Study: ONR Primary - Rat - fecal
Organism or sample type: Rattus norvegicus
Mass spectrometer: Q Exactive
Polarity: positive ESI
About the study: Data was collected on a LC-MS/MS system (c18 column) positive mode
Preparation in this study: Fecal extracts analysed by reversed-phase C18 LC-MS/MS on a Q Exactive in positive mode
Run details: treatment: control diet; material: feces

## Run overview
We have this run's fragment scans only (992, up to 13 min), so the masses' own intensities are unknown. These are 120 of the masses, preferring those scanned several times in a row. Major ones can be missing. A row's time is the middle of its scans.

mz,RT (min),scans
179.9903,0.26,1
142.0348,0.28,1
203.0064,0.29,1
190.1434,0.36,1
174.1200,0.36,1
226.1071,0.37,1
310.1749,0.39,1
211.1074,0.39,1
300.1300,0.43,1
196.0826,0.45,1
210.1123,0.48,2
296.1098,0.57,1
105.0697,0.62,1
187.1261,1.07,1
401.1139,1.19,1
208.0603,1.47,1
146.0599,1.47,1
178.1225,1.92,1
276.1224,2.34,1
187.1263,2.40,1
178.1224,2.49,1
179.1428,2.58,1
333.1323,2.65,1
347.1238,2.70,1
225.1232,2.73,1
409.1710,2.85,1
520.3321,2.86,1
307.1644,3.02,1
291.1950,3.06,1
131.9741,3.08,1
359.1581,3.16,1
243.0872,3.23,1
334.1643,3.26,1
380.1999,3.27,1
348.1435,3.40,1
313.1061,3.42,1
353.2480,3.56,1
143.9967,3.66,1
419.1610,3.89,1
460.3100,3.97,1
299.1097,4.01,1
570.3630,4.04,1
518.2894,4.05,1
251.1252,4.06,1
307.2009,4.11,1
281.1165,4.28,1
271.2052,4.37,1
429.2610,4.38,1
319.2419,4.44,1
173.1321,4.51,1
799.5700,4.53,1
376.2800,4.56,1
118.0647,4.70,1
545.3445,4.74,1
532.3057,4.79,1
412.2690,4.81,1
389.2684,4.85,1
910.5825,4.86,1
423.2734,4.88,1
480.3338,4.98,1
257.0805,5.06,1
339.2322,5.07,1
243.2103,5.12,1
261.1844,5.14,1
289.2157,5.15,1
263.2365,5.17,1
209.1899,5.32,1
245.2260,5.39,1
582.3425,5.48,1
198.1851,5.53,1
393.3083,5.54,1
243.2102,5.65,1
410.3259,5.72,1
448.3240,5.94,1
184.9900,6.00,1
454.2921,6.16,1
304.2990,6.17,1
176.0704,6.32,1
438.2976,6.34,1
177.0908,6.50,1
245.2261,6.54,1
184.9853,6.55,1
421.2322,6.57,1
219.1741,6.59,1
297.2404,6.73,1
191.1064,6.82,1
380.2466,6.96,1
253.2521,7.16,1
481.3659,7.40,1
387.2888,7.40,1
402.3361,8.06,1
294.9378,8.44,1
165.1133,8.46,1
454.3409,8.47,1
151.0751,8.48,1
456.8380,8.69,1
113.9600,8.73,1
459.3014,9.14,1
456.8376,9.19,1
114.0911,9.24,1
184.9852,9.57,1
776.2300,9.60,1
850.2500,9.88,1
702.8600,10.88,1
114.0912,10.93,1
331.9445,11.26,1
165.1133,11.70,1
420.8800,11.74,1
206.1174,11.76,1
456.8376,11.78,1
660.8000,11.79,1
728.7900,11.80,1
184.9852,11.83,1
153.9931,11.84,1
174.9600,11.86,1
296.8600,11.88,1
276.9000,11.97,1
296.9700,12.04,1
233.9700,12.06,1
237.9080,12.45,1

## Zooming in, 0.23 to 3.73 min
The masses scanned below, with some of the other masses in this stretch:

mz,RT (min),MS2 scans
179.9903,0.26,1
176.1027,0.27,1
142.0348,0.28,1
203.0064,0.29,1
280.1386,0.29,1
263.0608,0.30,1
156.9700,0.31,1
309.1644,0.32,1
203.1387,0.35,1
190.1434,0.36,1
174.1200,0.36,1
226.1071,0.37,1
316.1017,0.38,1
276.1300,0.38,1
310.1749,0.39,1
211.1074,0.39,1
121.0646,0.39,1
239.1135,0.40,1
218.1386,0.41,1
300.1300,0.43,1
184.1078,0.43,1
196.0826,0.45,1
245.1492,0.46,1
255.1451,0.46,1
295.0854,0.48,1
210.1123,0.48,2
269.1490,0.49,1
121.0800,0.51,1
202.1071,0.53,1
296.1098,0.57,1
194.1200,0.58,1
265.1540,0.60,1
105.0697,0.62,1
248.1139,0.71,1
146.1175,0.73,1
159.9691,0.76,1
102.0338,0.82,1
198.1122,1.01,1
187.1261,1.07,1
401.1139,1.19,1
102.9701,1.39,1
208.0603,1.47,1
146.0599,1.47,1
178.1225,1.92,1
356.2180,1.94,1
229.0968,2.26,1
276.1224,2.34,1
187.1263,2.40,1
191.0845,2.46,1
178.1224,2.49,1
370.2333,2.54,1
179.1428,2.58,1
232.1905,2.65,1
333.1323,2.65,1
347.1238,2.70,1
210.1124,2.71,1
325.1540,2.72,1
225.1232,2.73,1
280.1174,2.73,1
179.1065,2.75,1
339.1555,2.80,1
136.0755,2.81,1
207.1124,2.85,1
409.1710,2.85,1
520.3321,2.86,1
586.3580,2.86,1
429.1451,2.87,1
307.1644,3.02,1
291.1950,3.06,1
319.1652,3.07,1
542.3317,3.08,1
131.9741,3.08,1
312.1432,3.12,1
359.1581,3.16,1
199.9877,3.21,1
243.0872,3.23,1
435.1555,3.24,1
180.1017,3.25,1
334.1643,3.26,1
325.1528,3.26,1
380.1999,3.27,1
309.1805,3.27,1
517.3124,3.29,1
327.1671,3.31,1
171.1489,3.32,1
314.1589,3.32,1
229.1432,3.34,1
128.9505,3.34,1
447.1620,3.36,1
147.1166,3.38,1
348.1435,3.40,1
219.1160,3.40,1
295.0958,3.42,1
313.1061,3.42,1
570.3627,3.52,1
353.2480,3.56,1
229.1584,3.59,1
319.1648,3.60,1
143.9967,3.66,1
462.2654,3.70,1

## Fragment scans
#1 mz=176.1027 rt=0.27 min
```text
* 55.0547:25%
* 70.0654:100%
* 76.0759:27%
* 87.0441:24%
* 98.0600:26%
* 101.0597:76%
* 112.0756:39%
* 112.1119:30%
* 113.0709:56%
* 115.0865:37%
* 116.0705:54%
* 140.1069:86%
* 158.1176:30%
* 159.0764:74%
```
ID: C6H14N3O3+; most likely C6H13N3O3 as [M+H]+. No structure assigned. Confidence 0.94.
Candidates for C6H13N3O3 [M+H]+, with the chance of each: Citrulline, NC(=O)NCCCC(N)C(=O)O (30%) | 5-Guanidino-2-hydroxypentanoic acid, N=C(N)NCCCC(O)C(=O)O (11%) | not listed (59%)
Annotated peaks: m/z 55.0547 C4H7+ | m/z 70.0654 C4H8N+ | m/z 76.0759 C3H10NO+ | m/z 87.0441 C4H7O2+ | m/z 98.0600 C5H8NO+ | m/z 101.0597 C5H9O2+ | m/z 113.0709 C5H9N2O+ | m/z 115.0865 C5H11N2O+ | m/z 116.0705 C5H10NO2+ | m/z 159.0764 C6H11N2O3+

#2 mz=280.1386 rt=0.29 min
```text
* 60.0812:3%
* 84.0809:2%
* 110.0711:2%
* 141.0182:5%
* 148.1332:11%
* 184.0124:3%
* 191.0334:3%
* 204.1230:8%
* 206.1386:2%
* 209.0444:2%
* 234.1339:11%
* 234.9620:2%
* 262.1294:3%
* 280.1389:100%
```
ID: Tentative composition C11H22NO7+. Confidence 0.54.
Annotated peaks: m/z 60.0812 C3H10N+ | m/z 84.0809 C5H10N+ | m/z 141.0182 C6H5O4+ | m/z 148.1332 C7H18NO2+ | m/z 204.1230 C9H18NO4+ | m/z 206.1386 C9H20NO4+ | m/z 234.1339 C10H20NO5+ | m/z 262.1294 C11H20NO6+ | m/z 280.1389 C11H22NO7+ precursor

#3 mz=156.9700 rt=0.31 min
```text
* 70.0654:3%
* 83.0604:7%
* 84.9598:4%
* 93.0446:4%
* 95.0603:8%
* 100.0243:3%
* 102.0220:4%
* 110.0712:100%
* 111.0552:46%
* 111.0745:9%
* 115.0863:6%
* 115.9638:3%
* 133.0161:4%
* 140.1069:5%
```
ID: No annotation.

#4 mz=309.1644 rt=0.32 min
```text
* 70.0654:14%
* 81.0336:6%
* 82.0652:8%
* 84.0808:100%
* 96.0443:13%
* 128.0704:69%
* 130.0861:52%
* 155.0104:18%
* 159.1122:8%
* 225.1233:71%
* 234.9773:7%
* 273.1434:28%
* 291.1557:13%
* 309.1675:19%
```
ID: [M+H]+ of C12H24N2O7. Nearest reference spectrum fructosyl-lysine, C(O)(CO)C(O)C(O)C(=O)CNCCCCC(N)C(=O)O; the fit is partial, so an isomer is as likely.
Annotated peaks: m/z 81.0336 C5H5O+ | m/z 82.0652 C5H8N+ | m/z 84.0808 C5H10N+ | m/z 96.0443 C5H6NO+ | m/z 128.0704 C6H10NO2+ | m/z 130.0861 C6H12NO2+ | m/z 159.1122 C7H15N2O2+ | m/z 225.1233 C11H17N2O3+ | m/z 291.1557 C12H23N2O6+ | m/z 309.1675 C12H25N2O7+ precursor

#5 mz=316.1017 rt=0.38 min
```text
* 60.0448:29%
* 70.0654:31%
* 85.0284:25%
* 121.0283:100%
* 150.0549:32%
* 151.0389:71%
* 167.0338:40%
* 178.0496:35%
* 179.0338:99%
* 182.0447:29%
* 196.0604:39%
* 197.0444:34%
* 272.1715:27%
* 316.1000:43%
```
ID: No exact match. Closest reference: N-acetylneuraminate, CC(=O)NC1C(O)CC(O)(C(=O)O)OC1C(O)C(O)CO ([M+H-2H2O]+ 274.0921), shifted by +42.0106 (+C2H2O). Ion formula C13H18NO8+. The link is tentative.
Annotated peaks: m/z 60.0448 C2H6NO+ | m/z 85.0284 C4H5O2+ | m/z 121.0283 C7H5O2+ | m/z 150.0549 C8H8NO2+ | m/z 151.0389 C8H7O3+ | m/z 167.0338 C8H7O4+ | m/z 178.0496 C9H8NO3+ | m/z 179.0338 C9H7O4+ | m/z 182.0447 C8H8NO4+ | m/z 196.0604 C9H10NO4+ | m/z 197.0444 C9H9O5+ | m/z 316.1000 C13H18NO8+ precursor

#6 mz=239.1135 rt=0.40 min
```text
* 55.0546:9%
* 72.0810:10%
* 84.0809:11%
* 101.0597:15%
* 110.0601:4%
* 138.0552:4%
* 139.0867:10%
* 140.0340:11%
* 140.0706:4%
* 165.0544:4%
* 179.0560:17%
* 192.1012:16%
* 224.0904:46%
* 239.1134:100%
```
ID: The ion is C10H15N4O3+. Confidence 0.94.
Annotated peaks: m/z 55.0546 C4H7+ | m/z 72.0810 C4H10N+ | m/z 84.0809 C5H10N+ | m/z 101.0597 C5H9O2+ | m/z 110.0601 C6H8NO+ | m/z 138.0552 C7H8NO2+ | m/z 139.0867 C7H11N2O+ | m/z 140.0340 C6H6NO3+ | m/z 140.0706 C7H10NO2+ | m/z 179.0560 C7H7N4O2+ | m/z 192.1012 C9H12N4O+• | m/z 224.0904 C9H12N4O3+• | m/z 239.1134 C10H15N4O3+ precursor

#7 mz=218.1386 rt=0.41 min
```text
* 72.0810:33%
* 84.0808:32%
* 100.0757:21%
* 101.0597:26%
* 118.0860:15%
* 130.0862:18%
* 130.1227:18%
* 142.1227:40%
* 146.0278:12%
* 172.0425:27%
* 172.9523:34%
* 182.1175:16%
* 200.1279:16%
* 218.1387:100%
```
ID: The ion is C10H20NO4+. Confidence 1.00.
Annotated peaks: m/z 72.0810 C4H10N+ | m/z 84.0808 C5H10N+ | m/z 100.0757 C5H10NO+ | m/z 101.0597 C5H9O2+ | m/z 118.0860 C5H12NO2+ | m/z 130.0862 C6H12NO2+ | m/z 130.1227 C7H16NO+ | m/z 142.1227 C8H16NO+ | m/z 182.1175 C10H16NO2+ | m/z 200.1279 C10H18NO3+ | m/z 218.1387 C10H20NO4+ precursor

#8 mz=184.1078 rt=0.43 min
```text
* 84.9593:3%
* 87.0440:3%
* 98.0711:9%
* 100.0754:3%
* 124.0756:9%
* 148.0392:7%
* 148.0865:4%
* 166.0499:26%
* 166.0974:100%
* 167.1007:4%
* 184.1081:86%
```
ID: C8H14N3O2+; most likely C8H13N3O2 as [M+H]+. No structure assigned. Confidence 0.75.
Annotated peaks: m/z 98.0711 C4H8N3+ | m/z 124.0756 C7H10NO+ | m/z 166.0974 C8H12N3O+ | m/z 184.1081 C8H14N3O2+ precursor

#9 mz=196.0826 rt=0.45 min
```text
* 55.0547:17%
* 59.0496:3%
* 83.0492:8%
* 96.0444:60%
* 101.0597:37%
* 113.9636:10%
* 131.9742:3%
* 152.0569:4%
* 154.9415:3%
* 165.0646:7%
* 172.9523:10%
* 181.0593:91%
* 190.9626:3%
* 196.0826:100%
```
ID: C7H10N5O2+; most likely C7H9N5O2 as [M+H]+. No structure assigned. Confidence 0.76.
Candidates for C7H9N5O2 [M+H]+, with the chance of each: 8-Aminotheophylline, Cn1c(=O)c2[nH]c(N)nc2n(C)c1=O (18%) | 6-amino-2-methoxy-7-methyl-9H-purin-8-one, COc1nc(N)c2c(n1)[nH]c(=O)n2C (7%) | 2-amino-6-methoxy-9-methyl-7H-purin-8-one, COc1nc(N)nc2c1[nH]c(=O)n2C (6%) | not listed (69%)
Annotated peaks: m/z 55.0547 C4H7+ | m/z 96.0444 C5H6NO+ | m/z 152.0569 C5H6N5O+ | m/z 181.0593 C6H7N5O2+• | m/z 196.0826 C7H10N5O2+ precursor

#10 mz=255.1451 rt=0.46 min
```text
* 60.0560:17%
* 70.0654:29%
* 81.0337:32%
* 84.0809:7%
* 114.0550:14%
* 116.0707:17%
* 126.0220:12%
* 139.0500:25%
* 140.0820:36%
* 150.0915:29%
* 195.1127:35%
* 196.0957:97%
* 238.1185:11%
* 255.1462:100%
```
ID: C11H19N4O3+; most likely C11H18N4O3 as [M+H]+. No structure assigned. Confidence 0.94.
Annotated peaks: m/z 70.0654 C4H8N+ | m/z 81.0337 C5H5O+ | m/z 84.0809 C5H10N+ | m/z 114.0550 C5H8NO2+ | m/z 116.0707 C5H10NO2+ | m/z 139.0500 C6H7N2O2+ | m/z 140.0820 C6H10N3O+ | m/z 150.0915 C9H12NO+ | m/z 195.1127 C10H15N2O2+ | m/z 196.0957 C8H12N4O2+• | m/z 238.1185 C11H16N3O3+ | m/z 255.1462 C11H19N4O3+ precursor

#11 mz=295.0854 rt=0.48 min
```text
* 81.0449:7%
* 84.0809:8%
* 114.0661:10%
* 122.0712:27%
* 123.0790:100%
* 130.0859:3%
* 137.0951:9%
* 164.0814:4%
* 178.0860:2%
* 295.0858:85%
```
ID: C12H15N4O3S+; most likely C12H14N4O3S as [M+H]+. No structure assigned. Confidence 0.71.
Candidates for C12H14N4O3S [M+H]+, with the chance of each: Cc1ncc(Cn2c(C)c(CC(=O)O)sc2=O)c(N)n1 (in silico) (13%) | not listed (87%)
Annotated peaks: m/z 81.0449 C4H5N2+ | m/z 84.0809 C5H10N+ | m/z 114.0661 C4H8N3O+ | m/z 122.0712 C6H8N3+ | m/z 123.0790 C6H9N3+• | m/z 164.0814 C8H10N3O+ | m/z 295.0858 C12H15N4O3S+ precursor

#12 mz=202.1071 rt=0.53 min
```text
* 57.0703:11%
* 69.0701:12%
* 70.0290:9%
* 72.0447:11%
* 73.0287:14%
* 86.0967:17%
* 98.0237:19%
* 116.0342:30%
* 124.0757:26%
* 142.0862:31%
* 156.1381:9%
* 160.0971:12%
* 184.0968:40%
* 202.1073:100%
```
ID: Level 2: pantothenic acid | C9H17NO5 | [M+H-H2O]+ | CC(C)(CO)C(O)C(=O)NCCC(=O)O.
Annotated peaks: m/z 57.0703 C4H9+ | m/z 69.0701 C5H9+ | m/z 70.0290 C3H4NO+ | m/z 72.0447 C3H6NO+ | m/z 73.0287 C3H5O2+ | m/z 86.0967 C5H12N+ | m/z 98.0237 C4H4NO2+ | m/z 116.0342 C4H6NO3+ | m/z 124.0757 C7H10NO+ | m/z 142.0862 C7H12NO2+ | m/z 160.0971 C7H14NO3+ | m/z 184.0968 C9H14NO3+ | m/z 202.1073 C9H16NO4+ precursor

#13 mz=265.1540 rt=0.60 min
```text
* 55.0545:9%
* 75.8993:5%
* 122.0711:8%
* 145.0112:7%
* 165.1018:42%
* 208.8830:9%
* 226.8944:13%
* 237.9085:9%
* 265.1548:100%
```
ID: Tentative composition C14H21N2O3+. Confidence 0.66.
Annotated peaks: m/z 55.0545 C4H7+ | m/z 165.1018 C9H13N2O+ | m/z 265.1548 C14H21N2O3+ precursor

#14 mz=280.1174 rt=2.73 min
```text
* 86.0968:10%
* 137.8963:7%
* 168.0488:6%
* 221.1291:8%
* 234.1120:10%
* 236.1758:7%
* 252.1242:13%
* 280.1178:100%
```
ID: Tentative composition C14H18NO5+.

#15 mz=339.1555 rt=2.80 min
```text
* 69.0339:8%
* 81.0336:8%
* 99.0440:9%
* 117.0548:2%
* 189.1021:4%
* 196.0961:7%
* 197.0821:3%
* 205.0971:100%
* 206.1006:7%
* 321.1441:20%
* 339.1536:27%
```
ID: C16H23N2O6+; most likely C16H22N2O6 as [M+H]+. No structure assigned. Confidence 0.79.
Candidates for C16H22N2O6 [M+H]+, with the chance of each: Cc1cc2c(cc1C)n(CC(O)C(O)C(O)CO)c(=O)c(=O)n2C (in silico) (17%) | not listed (83%)
Annotated peaks: m/z 69.0339 C4H5O+ | m/z 81.0336 C5H5O+ | m/z 99.0440 C5H7O2+ | m/z 189.1021 C11H13N2O+ | m/z 196.0961 C10H14NO3+ | m/z 205.0971 C11H13N2O2+ | m/z 321.1441 C16H21N2O5+ | m/z 339.1536 C16H23N2O6+ precursor

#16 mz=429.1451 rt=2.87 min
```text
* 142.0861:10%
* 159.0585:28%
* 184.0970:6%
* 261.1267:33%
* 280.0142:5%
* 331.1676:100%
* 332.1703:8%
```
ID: C15H30N2O8PS+; most likely C15H29N2O8PS as [M+H]+. No structure assigned. Confidence 0.88.
Candidates for C15H29N2O8PS [M+H]+, with the chance of each: butanoyl-4'-phosphopantetheine, CCCC(=O)SCCNC(=O)CCNC(=O)C(O)C(C)(C)COP(=O)(O)O (48%) | not listed (52%)
Annotated peaks: m/z 142.0861 C7H12NO2+ | m/z 159.0585 C6H11N2OS+ | m/z 184.0970 C9H14NO3+ | m/z 261.1267 C11H21N2O3S+ | m/z 331.1676 C15H27N2O4S+

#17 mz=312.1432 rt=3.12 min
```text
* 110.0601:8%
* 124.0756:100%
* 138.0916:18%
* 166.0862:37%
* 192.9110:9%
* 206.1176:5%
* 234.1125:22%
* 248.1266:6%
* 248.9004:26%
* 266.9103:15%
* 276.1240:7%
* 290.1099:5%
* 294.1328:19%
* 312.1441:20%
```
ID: The ion is C15H22NO6+. Confidence 1.00.
Candidates for C15H21NO6 [M+H]+, with the chance of each: Domoic acid, CC(=CC=CC(C)C(=O)O)C1CNC(C(=O)O)C1CC(=O)O (13%) | not listed (87%)
Annotated peaks: m/z 110.0601 C6H8NO+ | m/z 124.0756 C7H10NO+ | m/z 138.0916 C8H12NO+ | m/z 166.0862 C9H12NO2+ | m/z 206.1176 C12H16NO2+ | m/z 234.1125 C13H16NO3+ | m/z 276.1240 C15H18NO4+ | m/z 294.1328 C15H20NO5+ | m/z 312.1441 C15H22NO6+ precursor

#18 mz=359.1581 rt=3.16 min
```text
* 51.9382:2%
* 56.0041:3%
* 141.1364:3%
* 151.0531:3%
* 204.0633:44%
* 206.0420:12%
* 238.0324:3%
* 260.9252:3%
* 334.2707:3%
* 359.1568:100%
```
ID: C17H24N2NaO5+; most likely C17H24N2O5 as [M+Na]+. No structure assigned. A better scan would help confirm this. Confidence 0.71.
Annotated peaks: m/z 204.0633 C9H11NNaO3+ | m/z 206.0420 C8H9NNaO4+ | m/z 359.1568 C17H24N2NaO5+ precursor

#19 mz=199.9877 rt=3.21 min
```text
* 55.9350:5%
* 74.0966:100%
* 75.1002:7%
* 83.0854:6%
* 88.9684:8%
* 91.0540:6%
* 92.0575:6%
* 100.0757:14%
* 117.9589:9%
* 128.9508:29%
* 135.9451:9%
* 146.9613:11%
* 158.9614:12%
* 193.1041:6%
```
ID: Reads as inorganic or metal-containing ion. Confidence 0.80.

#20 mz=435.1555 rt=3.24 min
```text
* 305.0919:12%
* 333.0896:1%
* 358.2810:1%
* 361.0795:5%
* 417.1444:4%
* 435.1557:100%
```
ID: Tentative composition C19H28N2NaO6S+. Confidence 0.74.
Annotated peaks: m/z 305.0919 C12H19NO6S+• | m/z 333.0896 C16H17N2O4S+ | m/z 417.1444 C19H26N2NaO5S+ | m/z 435.1557 C19H28N2NaO6S+ precursor

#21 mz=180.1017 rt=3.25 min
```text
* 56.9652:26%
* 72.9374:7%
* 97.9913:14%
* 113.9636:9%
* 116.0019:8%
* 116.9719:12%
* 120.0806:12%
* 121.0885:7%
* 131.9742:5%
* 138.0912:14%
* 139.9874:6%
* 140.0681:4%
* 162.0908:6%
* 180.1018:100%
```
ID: The ion is C10H14NO2+.

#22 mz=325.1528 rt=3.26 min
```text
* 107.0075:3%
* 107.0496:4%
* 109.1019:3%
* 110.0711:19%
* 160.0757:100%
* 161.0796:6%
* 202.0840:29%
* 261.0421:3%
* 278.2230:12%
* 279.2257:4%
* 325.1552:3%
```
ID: Tentative composition C17H22N2NaO3+. A better scan would help confirm this. Confidence 0.64.
Annotated peaks: m/z 160.0757 C10H10NO+ | m/z 202.0840 C10H13NNaO2+ | m/z 325.1552 C17H22N2NaO3+ precursor

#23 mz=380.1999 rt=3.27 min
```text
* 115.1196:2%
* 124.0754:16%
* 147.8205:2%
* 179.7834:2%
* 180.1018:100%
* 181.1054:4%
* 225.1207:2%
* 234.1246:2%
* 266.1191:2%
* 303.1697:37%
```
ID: Formula candidates: C19H30N3O3S+, score 0.63. If right, neutral C19H29N3O3S, [M+H]+. Under C19H30N3O3S+: fragments: 303.1697 C17H23N2O3+, 180.1018 C10H14NO2+, 124.0754 C7H10NO+.

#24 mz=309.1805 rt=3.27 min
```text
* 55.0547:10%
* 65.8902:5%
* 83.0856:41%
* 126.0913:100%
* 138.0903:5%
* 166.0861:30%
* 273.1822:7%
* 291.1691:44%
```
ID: C16H25N2O4+; most likely C16H24N2O4 as [M+H]+. No structure assigned. This ion alone may not settle the call. Confidence 0.70.
Annotated peaks: m/z 55.0547 C4H7+ | m/z 83.0856 C6H11+ | m/z 126.0913 C7H12NO+ | m/z 166.0861 C9H12NO2+

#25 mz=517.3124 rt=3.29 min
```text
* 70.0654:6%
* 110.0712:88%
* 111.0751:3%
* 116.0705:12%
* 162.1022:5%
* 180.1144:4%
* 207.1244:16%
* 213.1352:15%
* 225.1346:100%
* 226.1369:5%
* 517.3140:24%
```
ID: Tentative composition C28H46NaO7+. A better scan would help confirm this.

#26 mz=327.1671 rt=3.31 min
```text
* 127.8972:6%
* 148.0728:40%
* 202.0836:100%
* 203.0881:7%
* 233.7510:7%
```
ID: Tentative composition C17H24N2NaO3+. Confidence 0.69.
Annotated peaks: m/z 148.0728 C7H11NNaO+ | m/z 202.0836 C10H13NNaO2+

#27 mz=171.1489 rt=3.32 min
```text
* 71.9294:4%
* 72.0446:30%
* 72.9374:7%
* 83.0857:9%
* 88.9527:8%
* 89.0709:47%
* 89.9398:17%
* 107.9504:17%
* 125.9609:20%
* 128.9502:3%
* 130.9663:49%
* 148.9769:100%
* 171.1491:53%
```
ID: Tentative composition C9H19N2O+. Some main peaks are unassigned, so the spectrum may be mixed.

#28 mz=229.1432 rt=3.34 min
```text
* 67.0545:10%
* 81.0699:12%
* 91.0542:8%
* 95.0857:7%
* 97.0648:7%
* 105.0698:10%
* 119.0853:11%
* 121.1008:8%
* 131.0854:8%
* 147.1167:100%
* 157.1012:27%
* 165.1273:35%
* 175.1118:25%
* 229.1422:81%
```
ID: Likely the lipid FA 12:2;O2 (C12H20O4, [M+H]+). Confidence 0.72.
Annotated peaks: m/z 67.0545 C5H7+ | m/z 81.0699 C6H9+ | m/z 91.0542 C7H7+ | m/z 95.0857 C7H11+ | m/z 97.0648 C6H9O+ | m/z 105.0698 C8H9+ | m/z 119.0853 C9H11+ | m/z 121.1008 C9H13+ | m/z 131.0854 C10H11+ | m/z 147.1167 C11H15+ | m/z 157.1012 C12H13+ | m/z 165.1273 C11H17O+ | m/z 175.1118 C12H15O+ | m/z 229.1422 C12H21O4+ precursor

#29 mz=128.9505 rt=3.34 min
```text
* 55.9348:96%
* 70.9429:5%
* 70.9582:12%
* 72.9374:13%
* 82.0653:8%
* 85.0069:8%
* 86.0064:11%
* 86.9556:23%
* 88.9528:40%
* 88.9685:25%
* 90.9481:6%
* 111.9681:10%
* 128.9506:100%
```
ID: Reads as inorganic or metal-containing ion. Confidence 0.80.

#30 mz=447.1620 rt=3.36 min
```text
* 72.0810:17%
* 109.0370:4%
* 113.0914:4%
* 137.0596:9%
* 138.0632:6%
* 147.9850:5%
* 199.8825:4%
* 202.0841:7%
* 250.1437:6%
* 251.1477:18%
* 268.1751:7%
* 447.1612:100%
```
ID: Tentative composition C21H28NaO9+. This ion alone may not settle the call.

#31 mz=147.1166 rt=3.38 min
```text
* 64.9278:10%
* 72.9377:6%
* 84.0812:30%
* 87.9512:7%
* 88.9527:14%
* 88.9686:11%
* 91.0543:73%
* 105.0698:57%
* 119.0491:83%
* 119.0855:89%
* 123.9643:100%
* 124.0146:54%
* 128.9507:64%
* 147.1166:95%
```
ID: Precursor loses C2H4 to 119.0855, C3H6 to 105.0698, C4H8 to 91.0543. Small ions: 119.0855 C9H11+, 105.0698 C8H9+, 91.0543 C7H7+. Possible markers: 91.0543 (benzyl or tropylium).

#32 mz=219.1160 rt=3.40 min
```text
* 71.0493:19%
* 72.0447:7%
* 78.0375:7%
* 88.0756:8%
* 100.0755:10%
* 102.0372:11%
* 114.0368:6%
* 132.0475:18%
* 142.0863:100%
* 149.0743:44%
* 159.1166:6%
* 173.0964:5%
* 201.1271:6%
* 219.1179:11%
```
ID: C9H19N2O2S+; most likely C9H18N2O2S as [M+H]+. No structure assigned. Confidence 0.96. Class: Carboxylic acids and derivatives.
Candidates for C9H18N2O2S [M+H]+, with the chance of each: CC(C)C(=O)NCCC(=O)NCCS (in silico) (16%) | N-[3-oxo-3-(2-sulfanylethylamino)propyl]butanamide, CCCC(=O)NCCC(=O)NCCS (8%) | not listed (76%)
Annotated peaks: m/z 71.0493 C4H7O+ | m/z 72.0447 C3H6NO+ | m/z 78.0375 C2H8NS+ | m/z 88.0756 C4H10NO+ | m/z 100.0755 C5H10NO+ | m/z 102.0372 C4H8NS+ | m/z 114.0368 C5H8NS+ | m/z 132.0475 C5H10NOS+ | m/z 142.0863 C7H12NO2+ | m/z 149.0743 C5H13N2OS+ | m/z 219.1179 C9H19N2O2S+ precursor

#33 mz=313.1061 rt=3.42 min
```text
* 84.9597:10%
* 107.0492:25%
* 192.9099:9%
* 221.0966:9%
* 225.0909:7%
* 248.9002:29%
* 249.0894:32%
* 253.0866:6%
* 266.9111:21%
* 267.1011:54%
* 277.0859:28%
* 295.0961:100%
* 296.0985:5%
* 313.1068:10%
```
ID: C18H17O5+; most likely C18H16O5 as [M+H]+. No structure assigned. Confidence 0.83.
Annotated peaks: m/z 107.0492 C7H7O+ | m/z 221.0966 C16H13O+ | m/z 225.0909 C15H13O2+ | m/z 253.0866 C16H13O3+ | m/z 267.1011 C17H15O3+ | m/z 277.0859 C18H13O3+ | m/z 295.0961 C18H15O4+ | m/z 313.1068 C18H17O5+ precursor

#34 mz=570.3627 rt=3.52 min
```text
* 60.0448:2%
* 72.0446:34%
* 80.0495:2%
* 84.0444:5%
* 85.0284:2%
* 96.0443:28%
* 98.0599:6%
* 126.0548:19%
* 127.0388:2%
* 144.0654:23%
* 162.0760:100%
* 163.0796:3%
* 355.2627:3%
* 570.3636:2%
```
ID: C30H52NO9+; most likely C30H51NO9 as [M+H]+. No structure assigned. Confidence 0.96.
Annotated peaks: m/z 72.0446 C3H6NO+ | m/z 84.0444 C4H6NO+ | m/z 96.0443 C5H6NO+ | m/z 98.0599 C5H8NO+ | m/z 126.0548 C6H8NO2+ | m/z 144.0654 C6H10NO3+ | m/z 162.0760 C6H12NO4+ | m/z 570.3636 C30H52NO9+ precursor

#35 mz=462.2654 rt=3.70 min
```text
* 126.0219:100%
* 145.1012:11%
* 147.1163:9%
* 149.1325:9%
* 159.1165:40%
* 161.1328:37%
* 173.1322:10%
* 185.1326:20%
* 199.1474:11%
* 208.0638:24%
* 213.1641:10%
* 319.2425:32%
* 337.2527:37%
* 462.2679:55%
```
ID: Level 3: related to the [M+H-2H2O]+ ion of taurohyocholic acid, CC(CCC(=O)NCCS(=O)(=O)O)C1CCC2C3C(O)C(O)C4CC(O)CCC4(C)C3CCC12C, with -H2O (-18.0106 Da). That gives C26H40NO4S+. The link is tentative.
Annotated peaks: m/z 126.0219 C2H8NO3S+ | m/z 145.1012 C11H13+ | m/z 147.1163 C11H15+ | m/z 149.1325 C11H17+ | m/z 159.1165 C12H15+ | m/z 161.1328 C12H17+ | m/z 173.1322 C13H17+ | m/z 185.1326 C14H17+ | m/z 199.1474 C15H19+ | m/z 208.0638 C7H14NO4S+ | m/z 213.1641 C16H21+ | m/z 319.2425 C24H31+ | m/z 337.2527 C24H33O+ | m/z 462.2679 C26H40NO4S+ precursor

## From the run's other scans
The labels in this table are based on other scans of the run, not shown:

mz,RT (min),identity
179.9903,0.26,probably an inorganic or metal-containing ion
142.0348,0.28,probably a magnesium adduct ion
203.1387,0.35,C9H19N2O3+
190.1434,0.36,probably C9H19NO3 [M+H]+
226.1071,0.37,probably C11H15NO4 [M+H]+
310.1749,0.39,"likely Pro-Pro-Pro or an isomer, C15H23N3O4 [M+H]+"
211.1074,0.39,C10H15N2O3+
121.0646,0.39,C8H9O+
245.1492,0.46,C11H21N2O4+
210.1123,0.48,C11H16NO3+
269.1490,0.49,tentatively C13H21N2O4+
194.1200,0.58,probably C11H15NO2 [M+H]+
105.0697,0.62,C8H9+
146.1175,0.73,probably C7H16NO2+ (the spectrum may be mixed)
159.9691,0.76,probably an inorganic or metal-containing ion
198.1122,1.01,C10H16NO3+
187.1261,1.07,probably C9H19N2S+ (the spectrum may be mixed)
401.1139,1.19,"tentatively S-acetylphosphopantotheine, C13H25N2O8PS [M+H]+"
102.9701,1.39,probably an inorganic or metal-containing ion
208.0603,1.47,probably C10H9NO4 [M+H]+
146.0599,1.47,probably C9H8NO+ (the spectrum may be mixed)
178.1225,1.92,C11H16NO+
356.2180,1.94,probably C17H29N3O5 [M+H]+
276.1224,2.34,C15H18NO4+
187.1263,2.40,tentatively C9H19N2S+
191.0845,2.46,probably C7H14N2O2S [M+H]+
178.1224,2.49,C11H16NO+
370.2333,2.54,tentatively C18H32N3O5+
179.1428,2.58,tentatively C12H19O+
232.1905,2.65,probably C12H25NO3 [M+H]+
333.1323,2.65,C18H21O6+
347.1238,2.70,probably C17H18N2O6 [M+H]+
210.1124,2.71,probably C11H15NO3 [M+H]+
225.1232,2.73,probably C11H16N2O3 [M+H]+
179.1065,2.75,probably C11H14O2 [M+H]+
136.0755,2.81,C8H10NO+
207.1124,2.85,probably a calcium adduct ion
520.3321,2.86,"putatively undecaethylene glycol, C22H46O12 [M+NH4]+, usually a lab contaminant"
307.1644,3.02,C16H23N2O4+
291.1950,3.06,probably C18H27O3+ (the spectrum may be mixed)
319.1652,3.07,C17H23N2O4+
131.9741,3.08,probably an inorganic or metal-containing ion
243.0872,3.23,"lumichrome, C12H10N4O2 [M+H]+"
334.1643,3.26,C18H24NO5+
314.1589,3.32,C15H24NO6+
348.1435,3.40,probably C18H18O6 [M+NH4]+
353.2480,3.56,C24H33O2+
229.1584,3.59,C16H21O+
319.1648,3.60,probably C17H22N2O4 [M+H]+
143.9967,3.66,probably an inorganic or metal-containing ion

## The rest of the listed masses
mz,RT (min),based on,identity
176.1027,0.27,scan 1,probably C6H13N3O3 [M+H]+
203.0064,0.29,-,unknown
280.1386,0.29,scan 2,tentatively C11H22NO7+
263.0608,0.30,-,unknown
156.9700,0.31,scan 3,unknown
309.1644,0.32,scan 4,"tentatively fructosyl-lysine or an isomer, C12H24N2O7 [M+H]+"
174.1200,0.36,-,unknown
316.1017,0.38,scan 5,C13H18NO8+
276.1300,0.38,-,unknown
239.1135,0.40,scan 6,C10H15N4O3+
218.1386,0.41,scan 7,C10H20NO4+
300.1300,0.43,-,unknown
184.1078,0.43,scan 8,probably C8H13N3O2 [M+H]+
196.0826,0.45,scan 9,probably C7H9N5O2 [M+H]+
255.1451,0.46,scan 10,probably C11H18N4O3 [M+H]+
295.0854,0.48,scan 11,probably C12H14N4O3S [M+H]+
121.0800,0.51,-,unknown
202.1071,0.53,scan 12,"putatively pantothenic acid, C9H17NO5 [M+H-H2O]+"
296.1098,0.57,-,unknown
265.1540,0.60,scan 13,tentatively C14H21N2O3+
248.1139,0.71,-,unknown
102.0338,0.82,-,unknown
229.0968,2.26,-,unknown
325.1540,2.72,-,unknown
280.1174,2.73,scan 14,tentatively C14H18NO5+
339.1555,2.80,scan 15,probably C16H22N2O6 [M+H]+
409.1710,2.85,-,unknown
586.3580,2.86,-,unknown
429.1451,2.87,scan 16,probably C15H29N2O8PS [M+H]+
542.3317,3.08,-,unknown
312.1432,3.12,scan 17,C15H22NO6+
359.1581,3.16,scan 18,probably C17H24N2O5 [M+Na]+
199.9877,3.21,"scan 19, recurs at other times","probably an inorganic or metal-containing ion (perhaps background, or a peak's tail)"
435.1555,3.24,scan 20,tentatively C19H28N2NaO6S+
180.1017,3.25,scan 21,probably C10H14NO2+
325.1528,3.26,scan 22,tentatively C17H22N2NaO3+
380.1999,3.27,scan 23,unknown
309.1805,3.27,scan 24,probably C16H24N2O4 [M+H]+
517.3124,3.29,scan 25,tentatively C28H46NaO7+
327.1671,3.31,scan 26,tentatively C17H24N2NaO3+
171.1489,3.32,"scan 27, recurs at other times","tentatively C9H19N2O+ (the spectrum may be mixed) (perhaps background, or a peak's tail)"
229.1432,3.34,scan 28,"likely FA 12:2;O2, C12H20O4 [M+H]+"
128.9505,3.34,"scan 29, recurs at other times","probably an inorganic or metal-containing ion (perhaps background, or a peak's tail)"
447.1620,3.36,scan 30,tentatively C21H28NaO9+
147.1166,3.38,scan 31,unknown
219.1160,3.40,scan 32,probably C9H18N2O2S [M+H]+
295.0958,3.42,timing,probably [M+H-H2O]+ of the molecule that gives 313.1061 (C18H16O5)
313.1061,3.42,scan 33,probably C18H16O5 [M+H]+
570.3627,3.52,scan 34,probably C30H51NO9 [M+H]+
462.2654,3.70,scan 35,C26H40NO4S+

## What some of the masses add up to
- At 3.42 min, 2 masses probably come from one molecule, C18H16O5: 313.1061 [M+H]+ and 295.0958 [M+H-H2O]+.